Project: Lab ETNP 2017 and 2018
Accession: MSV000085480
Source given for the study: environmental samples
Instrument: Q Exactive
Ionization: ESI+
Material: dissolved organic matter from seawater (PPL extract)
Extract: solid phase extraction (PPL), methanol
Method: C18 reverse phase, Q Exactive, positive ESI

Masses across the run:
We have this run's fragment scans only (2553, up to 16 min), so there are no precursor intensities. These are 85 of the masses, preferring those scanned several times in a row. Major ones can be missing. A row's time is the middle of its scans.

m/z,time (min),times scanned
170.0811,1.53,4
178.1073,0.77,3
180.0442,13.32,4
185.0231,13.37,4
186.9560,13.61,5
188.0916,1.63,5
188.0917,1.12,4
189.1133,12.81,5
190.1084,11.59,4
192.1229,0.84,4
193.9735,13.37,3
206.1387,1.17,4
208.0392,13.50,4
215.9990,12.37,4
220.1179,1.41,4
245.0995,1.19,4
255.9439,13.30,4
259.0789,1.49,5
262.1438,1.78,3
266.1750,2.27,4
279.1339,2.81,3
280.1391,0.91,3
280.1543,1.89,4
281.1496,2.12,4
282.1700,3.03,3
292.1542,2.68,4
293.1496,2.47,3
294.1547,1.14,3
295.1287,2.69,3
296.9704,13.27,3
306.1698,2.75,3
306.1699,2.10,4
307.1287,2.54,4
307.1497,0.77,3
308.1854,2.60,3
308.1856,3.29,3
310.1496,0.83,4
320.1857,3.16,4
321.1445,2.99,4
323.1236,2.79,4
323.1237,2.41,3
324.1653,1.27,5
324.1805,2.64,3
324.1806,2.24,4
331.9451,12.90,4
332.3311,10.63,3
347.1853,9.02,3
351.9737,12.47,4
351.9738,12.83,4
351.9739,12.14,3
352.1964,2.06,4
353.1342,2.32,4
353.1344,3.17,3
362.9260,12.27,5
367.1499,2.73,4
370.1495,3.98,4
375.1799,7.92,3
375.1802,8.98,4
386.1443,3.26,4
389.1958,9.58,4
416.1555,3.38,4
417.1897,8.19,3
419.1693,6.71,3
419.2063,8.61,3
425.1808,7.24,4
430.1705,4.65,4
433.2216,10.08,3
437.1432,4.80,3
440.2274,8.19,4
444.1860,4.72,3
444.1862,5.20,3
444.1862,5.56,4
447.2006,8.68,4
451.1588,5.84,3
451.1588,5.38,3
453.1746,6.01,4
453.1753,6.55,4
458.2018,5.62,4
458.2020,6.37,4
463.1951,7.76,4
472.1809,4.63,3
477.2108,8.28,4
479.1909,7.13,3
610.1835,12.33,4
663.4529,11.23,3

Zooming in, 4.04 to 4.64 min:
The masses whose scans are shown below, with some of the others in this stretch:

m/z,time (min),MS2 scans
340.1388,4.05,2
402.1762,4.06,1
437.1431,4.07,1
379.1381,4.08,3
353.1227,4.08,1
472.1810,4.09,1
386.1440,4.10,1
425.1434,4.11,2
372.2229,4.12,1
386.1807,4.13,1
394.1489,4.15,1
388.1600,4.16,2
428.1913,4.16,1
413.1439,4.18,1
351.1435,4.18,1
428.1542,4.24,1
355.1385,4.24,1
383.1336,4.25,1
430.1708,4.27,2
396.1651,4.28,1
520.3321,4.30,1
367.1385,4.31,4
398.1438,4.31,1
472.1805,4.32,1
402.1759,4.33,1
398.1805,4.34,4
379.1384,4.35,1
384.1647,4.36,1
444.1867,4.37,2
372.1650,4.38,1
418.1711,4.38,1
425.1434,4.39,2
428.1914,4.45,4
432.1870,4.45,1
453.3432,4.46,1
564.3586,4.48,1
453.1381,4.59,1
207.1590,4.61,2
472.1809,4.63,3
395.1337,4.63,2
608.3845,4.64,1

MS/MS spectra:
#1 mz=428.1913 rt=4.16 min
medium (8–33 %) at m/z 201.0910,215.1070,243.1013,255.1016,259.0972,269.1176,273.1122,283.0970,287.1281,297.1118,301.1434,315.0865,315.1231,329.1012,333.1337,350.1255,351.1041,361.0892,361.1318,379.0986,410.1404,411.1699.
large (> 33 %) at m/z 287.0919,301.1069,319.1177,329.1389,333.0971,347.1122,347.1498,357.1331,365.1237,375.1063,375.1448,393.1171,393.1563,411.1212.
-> Likely formula C20H26O9 ([M+NH4]+, ion C20H30NO9+). Estimated probability 0.96.
Peaks: 375.1448 C20H23O7+ loss of 2 H2O + NH3; 365.1237 C18H21O8+; 357.1331 C20H21O6+; 347.1498 C19H23O6+; 347.1122 C18H19O7+; 333.1337 C18H21O6+; 333.0971 C17H17O7+; 329.1389 C19H21O5+; 329.1012 C18H17O6+; 319.1177 C17H19O6+; 315.1231 C18H19O5+; 315.0865 C17H15O6+; 301.1434 C18H21O4+; 301.1069 C17H17O5+; 297.1118 C18H17O4+; 287.1281 C17H19O4+; 283.0970 C17H15O4+; 269.1176 C17H17O3+; 215.1070 C14H15O2+; 201.0910 C13H13O2+

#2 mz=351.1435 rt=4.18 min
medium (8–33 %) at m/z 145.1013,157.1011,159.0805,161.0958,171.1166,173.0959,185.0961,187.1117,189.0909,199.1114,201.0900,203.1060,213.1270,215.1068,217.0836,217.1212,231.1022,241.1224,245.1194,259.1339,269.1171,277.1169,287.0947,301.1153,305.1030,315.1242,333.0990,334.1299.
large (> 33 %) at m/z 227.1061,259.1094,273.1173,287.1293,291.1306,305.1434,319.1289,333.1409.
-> Ion formula C18H23O7+; adduct and structure open. This scan alone may not settle the call.

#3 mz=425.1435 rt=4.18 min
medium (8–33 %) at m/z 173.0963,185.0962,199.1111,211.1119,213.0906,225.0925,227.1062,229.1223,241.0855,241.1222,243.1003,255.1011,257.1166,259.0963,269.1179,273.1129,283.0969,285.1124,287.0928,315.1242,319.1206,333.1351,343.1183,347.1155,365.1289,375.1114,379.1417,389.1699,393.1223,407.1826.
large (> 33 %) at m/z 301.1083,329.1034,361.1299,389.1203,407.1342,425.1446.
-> Likely formula C20H24O10 ([M+H]+, ion C20H25O10+). Estimated probability 0.85.
Peaks: 425.1446 precursor; 407.1342 C20H23O9+ loss of H2O; 343.1183 C19H19O6+; 285.1124 C17H17O4+; 283.0969 C17H15O4+; 273.1129 C16H17O4+; 269.1179 C17H17O3+; 259.0963 C15H15O4+; 257.1166 C16H17O3+; 255.1011 C16H15O3+; 241.1222 C16H17O2+; 241.0855 C15H13O3+; 229.1223 C15H17O2+; 227.1062 C15H15O2+; 213.0906 C14H13O2+; 211.1119 C15H15O+; 199.1111 C14H15O+; 185.0962 C13H13O+; 173.0963 C12H13O+

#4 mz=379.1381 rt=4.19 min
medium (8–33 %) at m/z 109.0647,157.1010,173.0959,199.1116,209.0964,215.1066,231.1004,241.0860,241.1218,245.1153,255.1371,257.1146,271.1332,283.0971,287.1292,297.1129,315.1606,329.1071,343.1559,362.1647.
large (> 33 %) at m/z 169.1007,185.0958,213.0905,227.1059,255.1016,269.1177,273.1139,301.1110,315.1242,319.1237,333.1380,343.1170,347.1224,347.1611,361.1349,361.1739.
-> Neutral losses: 2 H2O to 343.1170. By mass alone: 169.1007 C13H13+, 157.1010 C12H13+, 109.0647 C7H9O+. No formula scored well. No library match.

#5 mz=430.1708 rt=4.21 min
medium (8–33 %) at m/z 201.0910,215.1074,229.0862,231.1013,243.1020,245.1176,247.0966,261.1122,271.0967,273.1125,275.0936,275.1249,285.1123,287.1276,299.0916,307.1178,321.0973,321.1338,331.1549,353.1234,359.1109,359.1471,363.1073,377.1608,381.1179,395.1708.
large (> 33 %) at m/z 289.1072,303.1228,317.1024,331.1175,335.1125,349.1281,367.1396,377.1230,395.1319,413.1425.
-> Likely formula C19H24O10 ([M+NH4]+, ion C19H28NO10+). Estimated probability 0.97.
Peaks: 381.1179 C18H21O9+; 377.1230 C19H21O8+ loss of 2 H2O + NH3; 367.1396 C18H23O8+ loss of CH5NO2; 363.1073 C18H19O8+; 353.1234 C17H21O8+ loss of C2H7NO2; 349.1281 C18H21O7+; 335.1125 C17H19O7+; 331.1175 C18H19O6+; 321.1338 C17H21O6+; 321.0973 C16H17O7+; 317.1024 C17H17O6+; 307.1178 C16H19O6+; 303.1228 C17H19O5+; 299.0916 C17H15O5+; 289.1072 C16H17O5+; 287.1276 C17H19O4+; 285.1123 C17H17O4+; 273.1125 C16H17O4+; 271.0967 C16H15O4+; 261.1122 C15H17O4+; 247.0966 C14H15O4+; 245.1176 C15H17O3+; 231.1013 C14H15O3+; 229.0862 C14H13O3+; 215.1074 C14H15O2+; 201.0910 C13H13O2+

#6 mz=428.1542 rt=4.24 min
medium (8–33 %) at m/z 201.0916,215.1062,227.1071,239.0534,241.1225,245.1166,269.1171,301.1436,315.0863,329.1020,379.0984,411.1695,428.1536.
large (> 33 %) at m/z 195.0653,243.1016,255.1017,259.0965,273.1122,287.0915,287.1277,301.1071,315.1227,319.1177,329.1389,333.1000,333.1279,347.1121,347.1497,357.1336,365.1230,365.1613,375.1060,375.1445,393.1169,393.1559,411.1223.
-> Likely formula C19H22O10 ([M+NH4]+, ion C19H26NO10+). Estimated probability 0.88.
Peaks: 428.1536 precursor; 393.1169 C19H21O9+ loss of H2O + NH3; 365.1230 C18H21O8+ loss of CH5NO2; 347.1121 C18H19O7+; 329.1020 C18H17O6+; 319.1177 C17H19O6+; 315.1227 C18H19O5+; 315.0863 C17H15O6+; 301.1436 C18H21O4+; 301.1071 C17H17O5+; 287.1277 C17H19O4+; 287.0915 C16H15O5+; 273.1122 C16H17O4+; 269.1171 C17H17O3+; 259.0965 C15H15O4+; 255.1017 C16H15O3+; 245.1166 C15H17O3+; 243.1016 C15H15O3+; 241.1225 C16H17O2+; 227.1071 C15H15O2+; 215.1062 C14H15O2+; 201.0916 C13H13O2+; 195.0653 C10H11O4+

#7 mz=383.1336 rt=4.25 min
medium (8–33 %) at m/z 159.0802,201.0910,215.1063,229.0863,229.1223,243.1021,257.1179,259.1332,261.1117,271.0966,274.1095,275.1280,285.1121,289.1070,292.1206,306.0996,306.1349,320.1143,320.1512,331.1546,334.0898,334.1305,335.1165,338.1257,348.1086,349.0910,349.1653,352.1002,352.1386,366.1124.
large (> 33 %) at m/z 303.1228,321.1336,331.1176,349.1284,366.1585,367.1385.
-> Tentative composition C18H23O9+.

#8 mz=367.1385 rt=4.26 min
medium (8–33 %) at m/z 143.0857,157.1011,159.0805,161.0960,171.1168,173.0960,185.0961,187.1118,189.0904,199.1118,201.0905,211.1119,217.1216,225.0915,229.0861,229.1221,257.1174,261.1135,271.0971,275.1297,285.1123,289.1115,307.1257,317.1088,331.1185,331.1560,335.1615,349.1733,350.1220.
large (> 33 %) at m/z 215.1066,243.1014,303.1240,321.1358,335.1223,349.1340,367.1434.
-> Neutral losses: 2 H2O to 331.1185. By mass alone: 171.1168 C13H15+, 157.1011 C12H13+, 143.0857 C11H11+. No formula scored well. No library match.

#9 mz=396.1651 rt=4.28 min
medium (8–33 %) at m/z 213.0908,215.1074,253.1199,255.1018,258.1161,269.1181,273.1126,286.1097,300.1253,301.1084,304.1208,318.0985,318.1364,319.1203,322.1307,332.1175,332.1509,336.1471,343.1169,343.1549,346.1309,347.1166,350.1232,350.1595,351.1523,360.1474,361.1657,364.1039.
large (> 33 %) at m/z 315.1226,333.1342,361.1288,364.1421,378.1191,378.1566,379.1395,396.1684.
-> Ion formula C19H26NO8+; adduct and structure open. This scan alone may not settle the call.

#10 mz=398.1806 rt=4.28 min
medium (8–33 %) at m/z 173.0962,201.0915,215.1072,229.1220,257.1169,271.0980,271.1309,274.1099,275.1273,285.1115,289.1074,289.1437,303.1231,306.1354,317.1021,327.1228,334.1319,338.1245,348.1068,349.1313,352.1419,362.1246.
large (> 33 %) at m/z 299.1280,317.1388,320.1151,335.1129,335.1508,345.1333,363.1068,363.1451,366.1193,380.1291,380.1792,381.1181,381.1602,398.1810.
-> Ion formula C19H28NO8+; adduct and structure open. This scan alone may not settle the call. Estimated probability 0.98.
Peaks: 398.1810 precursor; 363.1451 C19H23O7+ loss of H2O + NH3; 345.1333 C19H21O6+ loss of 2 H2O + NH3; 338.1245 C16H20NO7+ loss of C3H8O; 335.1129 C17H19O7+; 327.1228 C19H19O5+; 317.1388 C18H21O5+; 317.1021 C17H17O6+; 303.1231 C17H19O5+; 299.1280 C18H19O4+; 289.1437 C17H21O4+; 289.1074 C16H17O5+; 285.1115 C17H17O4+; 275.1273 C16H19O4+; 257.1169 C16H17O3+; 229.1220 C15H17O2+; 215.1072 C14H15O2+; 201.0915 C13H13O2+; 173.0962 C12H13O+

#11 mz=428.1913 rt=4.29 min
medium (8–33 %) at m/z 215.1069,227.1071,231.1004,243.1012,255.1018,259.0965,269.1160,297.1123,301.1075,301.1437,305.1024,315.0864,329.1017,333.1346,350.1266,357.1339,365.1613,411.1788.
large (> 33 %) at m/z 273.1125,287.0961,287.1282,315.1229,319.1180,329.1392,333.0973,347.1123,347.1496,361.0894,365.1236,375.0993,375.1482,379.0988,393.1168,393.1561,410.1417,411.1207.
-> Likely formula C20H26O9 ([M+NH4]+, ion C20H30NO9+).

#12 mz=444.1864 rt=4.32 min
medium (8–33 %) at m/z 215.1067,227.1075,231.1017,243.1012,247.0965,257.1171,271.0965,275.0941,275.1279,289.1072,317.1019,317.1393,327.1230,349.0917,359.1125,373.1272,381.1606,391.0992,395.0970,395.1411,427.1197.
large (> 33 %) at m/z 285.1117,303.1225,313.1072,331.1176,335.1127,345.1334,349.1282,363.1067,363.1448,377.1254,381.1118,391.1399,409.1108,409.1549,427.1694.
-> Likely formula C20H26O10 ([M+NH4]+, ion C20H30NO10+). Estimated probability 0.96.
Peaks: 391.1399 C20H23O8+ loss of 2 H2O + NH3; 373.1272 C20H21O7+; 363.1448 C19H23O7+; 363.1067 C18H19O8+; 359.1125 C19H19O7+; 349.1282 C18H21O7+; 349.0917 C17H17O8+; 345.1334 C19H21O6+; 335.1127 C17H19O7+; 331.1176 C18H19O6+; 327.1230 C19H19O5+; 317.1393 C18H21O5+; 317.1019 C17H17O6+; 313.1072 C18H17O5+; 303.1225 C17H19O5+; 285.1117 C17H17O4+; 275.1279 C16H19O4+; 247.0965 C14H15O4+; 243.1012 C15H15O3+; 231.1017 C14H15O3+; 227.1075 C15H15O2+; 215.1067 C14H15O2+

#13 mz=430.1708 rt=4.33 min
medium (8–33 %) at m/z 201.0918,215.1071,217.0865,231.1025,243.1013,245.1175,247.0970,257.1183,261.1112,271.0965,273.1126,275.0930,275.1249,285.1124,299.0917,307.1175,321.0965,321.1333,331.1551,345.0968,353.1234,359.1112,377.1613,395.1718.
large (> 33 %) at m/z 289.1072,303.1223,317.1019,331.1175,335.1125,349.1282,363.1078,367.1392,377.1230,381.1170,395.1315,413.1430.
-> Likely formula C19H24O10 ([M+NH4]+, ion C19H28NO10+). Estimated probability 0.98.
Peaks: 413.1430 C19H25O10+ loss of NH3; 381.1170 C18H21O9+; 377.1230 C19H21O8+ loss of 2 H2O + NH3; 367.1392 C18H23O8+ loss of CH5NO2; 363.1078 C18H19O8+; 353.1234 C17H21O8+ loss of C2H7NO2; 349.1282 C18H21O7+; 345.0968 C18H17O7+; 335.1125 C17H19O7+; 331.1175 C18H19O6+; 321.1333 C17H21O6+; 321.0965 C16H17O7+; 317.1019 C17H17O6+; 307.1175 C16H19O6+; 303.1223 C17H19O5+; 299.0917 C17H15O5+; 289.1072 C16H17O5+; 285.1124 C17H17O4+; 273.1126 C16H17O4+; 271.0965 C16H15O4+; 261.1112 C15H17O4+; 247.0970 C14H15O4+; 245.1175 C15H17O3+; 231.1025 C14H15O3+; 217.0865 C13H13O3+; 215.1071 C14H15O2+; 201.0918 C13H13O2+

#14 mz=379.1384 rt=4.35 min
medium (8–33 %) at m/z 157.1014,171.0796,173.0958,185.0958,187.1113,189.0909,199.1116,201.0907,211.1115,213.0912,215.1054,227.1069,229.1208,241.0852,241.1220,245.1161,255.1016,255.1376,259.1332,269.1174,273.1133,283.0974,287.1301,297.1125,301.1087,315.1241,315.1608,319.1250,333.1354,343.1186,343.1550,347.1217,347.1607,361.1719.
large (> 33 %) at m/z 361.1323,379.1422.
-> Neutral losses: 2 H2O to 343.1186. By mass alone: 157.1014 C12H13+. No formula scored well. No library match.

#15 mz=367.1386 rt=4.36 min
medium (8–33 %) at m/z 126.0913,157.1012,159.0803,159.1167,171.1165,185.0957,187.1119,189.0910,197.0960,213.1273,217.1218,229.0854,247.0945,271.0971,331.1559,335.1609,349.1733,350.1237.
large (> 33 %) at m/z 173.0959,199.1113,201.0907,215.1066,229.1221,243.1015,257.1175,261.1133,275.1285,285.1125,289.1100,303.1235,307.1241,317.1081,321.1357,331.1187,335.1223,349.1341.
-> Neutral losses: 2 H2O to 331.1187, CH2O2 + H2O to 303.1235. By mass alone: 171.1165 C13H15+, 159.1167 C12H15+, 157.1012 C12H13+, 126.0913 C7H12NO+. No formula scored well. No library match.

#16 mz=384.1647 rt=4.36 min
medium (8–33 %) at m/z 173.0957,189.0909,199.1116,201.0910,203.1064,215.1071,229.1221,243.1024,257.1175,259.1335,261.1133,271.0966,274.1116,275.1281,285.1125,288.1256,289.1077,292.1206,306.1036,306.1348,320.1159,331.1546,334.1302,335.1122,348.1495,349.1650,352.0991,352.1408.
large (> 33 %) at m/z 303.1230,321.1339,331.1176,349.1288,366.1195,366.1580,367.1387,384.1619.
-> Neutral losses: NH3 to 367.1387, H2O + NH3 to 349.1288. Tentative formulas, best first: C18H26NO8+ 0.87. If C18H26NO8+: peaks explained: 367.1387 C18H23O8+, 349.1288 C18H21O7+, 335.1122 C17H19O7+, 331.1176 C18H19O6+, 321.1339 C17H21O6+, 303.1230 C17H19O5+, 289.1077 C16H17O5+, 285.1125 C17H17O4+, 275.1281 C16H19O4+, 271.0966 C16H15O4+, 259.1335 C16H19O3+, 257.1175 C16H17O3+, 243.1024 C15H15O3+, 229.1221 C15H17O2+, 215.1071 C14H15O2+, 203.1064 C13H15O2+, 201.0910 C13H13O2+, 199.1116 C14H15O+, 189.0909 C12H13O2+, 173.0957 C12H13O+. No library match.

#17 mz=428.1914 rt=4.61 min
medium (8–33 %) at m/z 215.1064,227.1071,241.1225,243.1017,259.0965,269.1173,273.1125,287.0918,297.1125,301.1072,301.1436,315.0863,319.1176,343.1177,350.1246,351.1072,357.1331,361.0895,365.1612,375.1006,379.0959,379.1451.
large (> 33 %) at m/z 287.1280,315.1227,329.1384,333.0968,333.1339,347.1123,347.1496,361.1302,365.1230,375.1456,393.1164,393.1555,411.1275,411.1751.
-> Ion formula C20H30NO9+; adduct and structure open. Estimated probability 1.00.
Peaks: 393.1555 C20H25O8+ loss of H2O + NH3; 365.1230 C18H21O8+; 357.1331 C20H21O6+; 351.1072 C17H19O8+; 350.1246 C17H20NO7+; 347.1496 C19H23O6+; 347.1123 C18H19O7+; 343.1177 C19H19O6+; 333.1339 C18H21O6+; 333.0968 C17H17O7+; 329.1384 C19H21O5+; 319.1176 C17H19O6+; 315.1227 C18H19O5+; 315.0863 C17H15O6+; 301.1436 C18H21O4+; 301.1072 C17H17O5+; 297.1125 C18H17O4+; 287.1280 C17H19O4+; 269.1173 C17H17O3+; 227.1071 C15H15O2+; 215.1064 C14H15O2+

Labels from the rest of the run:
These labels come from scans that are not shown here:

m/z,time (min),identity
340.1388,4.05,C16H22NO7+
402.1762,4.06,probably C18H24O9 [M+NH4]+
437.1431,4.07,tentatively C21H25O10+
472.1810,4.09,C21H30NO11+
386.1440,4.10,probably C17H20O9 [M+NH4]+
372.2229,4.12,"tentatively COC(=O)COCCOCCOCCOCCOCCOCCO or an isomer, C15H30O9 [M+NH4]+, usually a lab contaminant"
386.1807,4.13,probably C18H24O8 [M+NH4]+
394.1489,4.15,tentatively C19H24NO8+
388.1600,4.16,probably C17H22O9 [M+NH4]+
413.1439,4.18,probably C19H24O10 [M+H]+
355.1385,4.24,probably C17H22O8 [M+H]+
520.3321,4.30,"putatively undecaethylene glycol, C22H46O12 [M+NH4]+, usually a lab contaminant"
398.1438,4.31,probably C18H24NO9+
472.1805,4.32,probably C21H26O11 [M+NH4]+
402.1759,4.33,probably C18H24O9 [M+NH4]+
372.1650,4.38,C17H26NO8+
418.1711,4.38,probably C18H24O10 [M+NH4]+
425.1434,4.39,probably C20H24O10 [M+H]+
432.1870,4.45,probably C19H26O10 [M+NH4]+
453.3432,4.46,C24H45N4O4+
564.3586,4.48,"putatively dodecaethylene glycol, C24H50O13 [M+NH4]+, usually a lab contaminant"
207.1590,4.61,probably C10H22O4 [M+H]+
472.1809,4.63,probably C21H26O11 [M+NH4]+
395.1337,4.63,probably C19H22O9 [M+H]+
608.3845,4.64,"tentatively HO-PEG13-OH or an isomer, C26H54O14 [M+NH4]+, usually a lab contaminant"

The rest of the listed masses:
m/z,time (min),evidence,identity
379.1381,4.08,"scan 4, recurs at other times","not assigned (perhaps background, or a peak's tail)"
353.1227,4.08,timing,probably [M+H-H2O]+ of the molecule that gives 388.1600 (C17H22O9)
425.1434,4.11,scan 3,probably C20H24O10 [M+H]+
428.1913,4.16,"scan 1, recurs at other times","probably C20H26O9 [M+NH4]+ (perhaps background, or a peak's tail)"
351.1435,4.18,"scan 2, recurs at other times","probably C18H23O7+ (perhaps background, or a peak's tail)"
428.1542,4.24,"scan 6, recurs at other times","probably C19H22O10 [M+NH4]+ (perhaps background, or a peak's tail)"
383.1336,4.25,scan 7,tentatively C18H23O9+
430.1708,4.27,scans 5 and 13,probably C19H24O10 [M+NH4]+
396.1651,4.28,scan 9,probably C19H26NO8+
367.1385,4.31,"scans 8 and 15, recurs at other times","not assigned (perhaps background, or a peak's tail)"
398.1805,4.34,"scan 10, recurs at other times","probably C19H28NO8+ (perhaps background, or a peak's tail)"
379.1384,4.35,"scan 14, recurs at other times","not assigned (perhaps background, or a peak's tail)"
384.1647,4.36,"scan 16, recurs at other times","not assigned (perhaps background, or a peak's tail)"
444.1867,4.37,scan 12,probably C20H26O10 [M+NH4]+
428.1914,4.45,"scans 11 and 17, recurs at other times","probably C20H26O9 [M+NH4]+ (perhaps background, or a peak's tail)"
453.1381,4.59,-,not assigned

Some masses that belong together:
- At 4.16 min, 2 masses probably come from one molecule, C17H22O9: 388.1600 [M+NH4]+ and 353.1227 [M+H-H2O]+.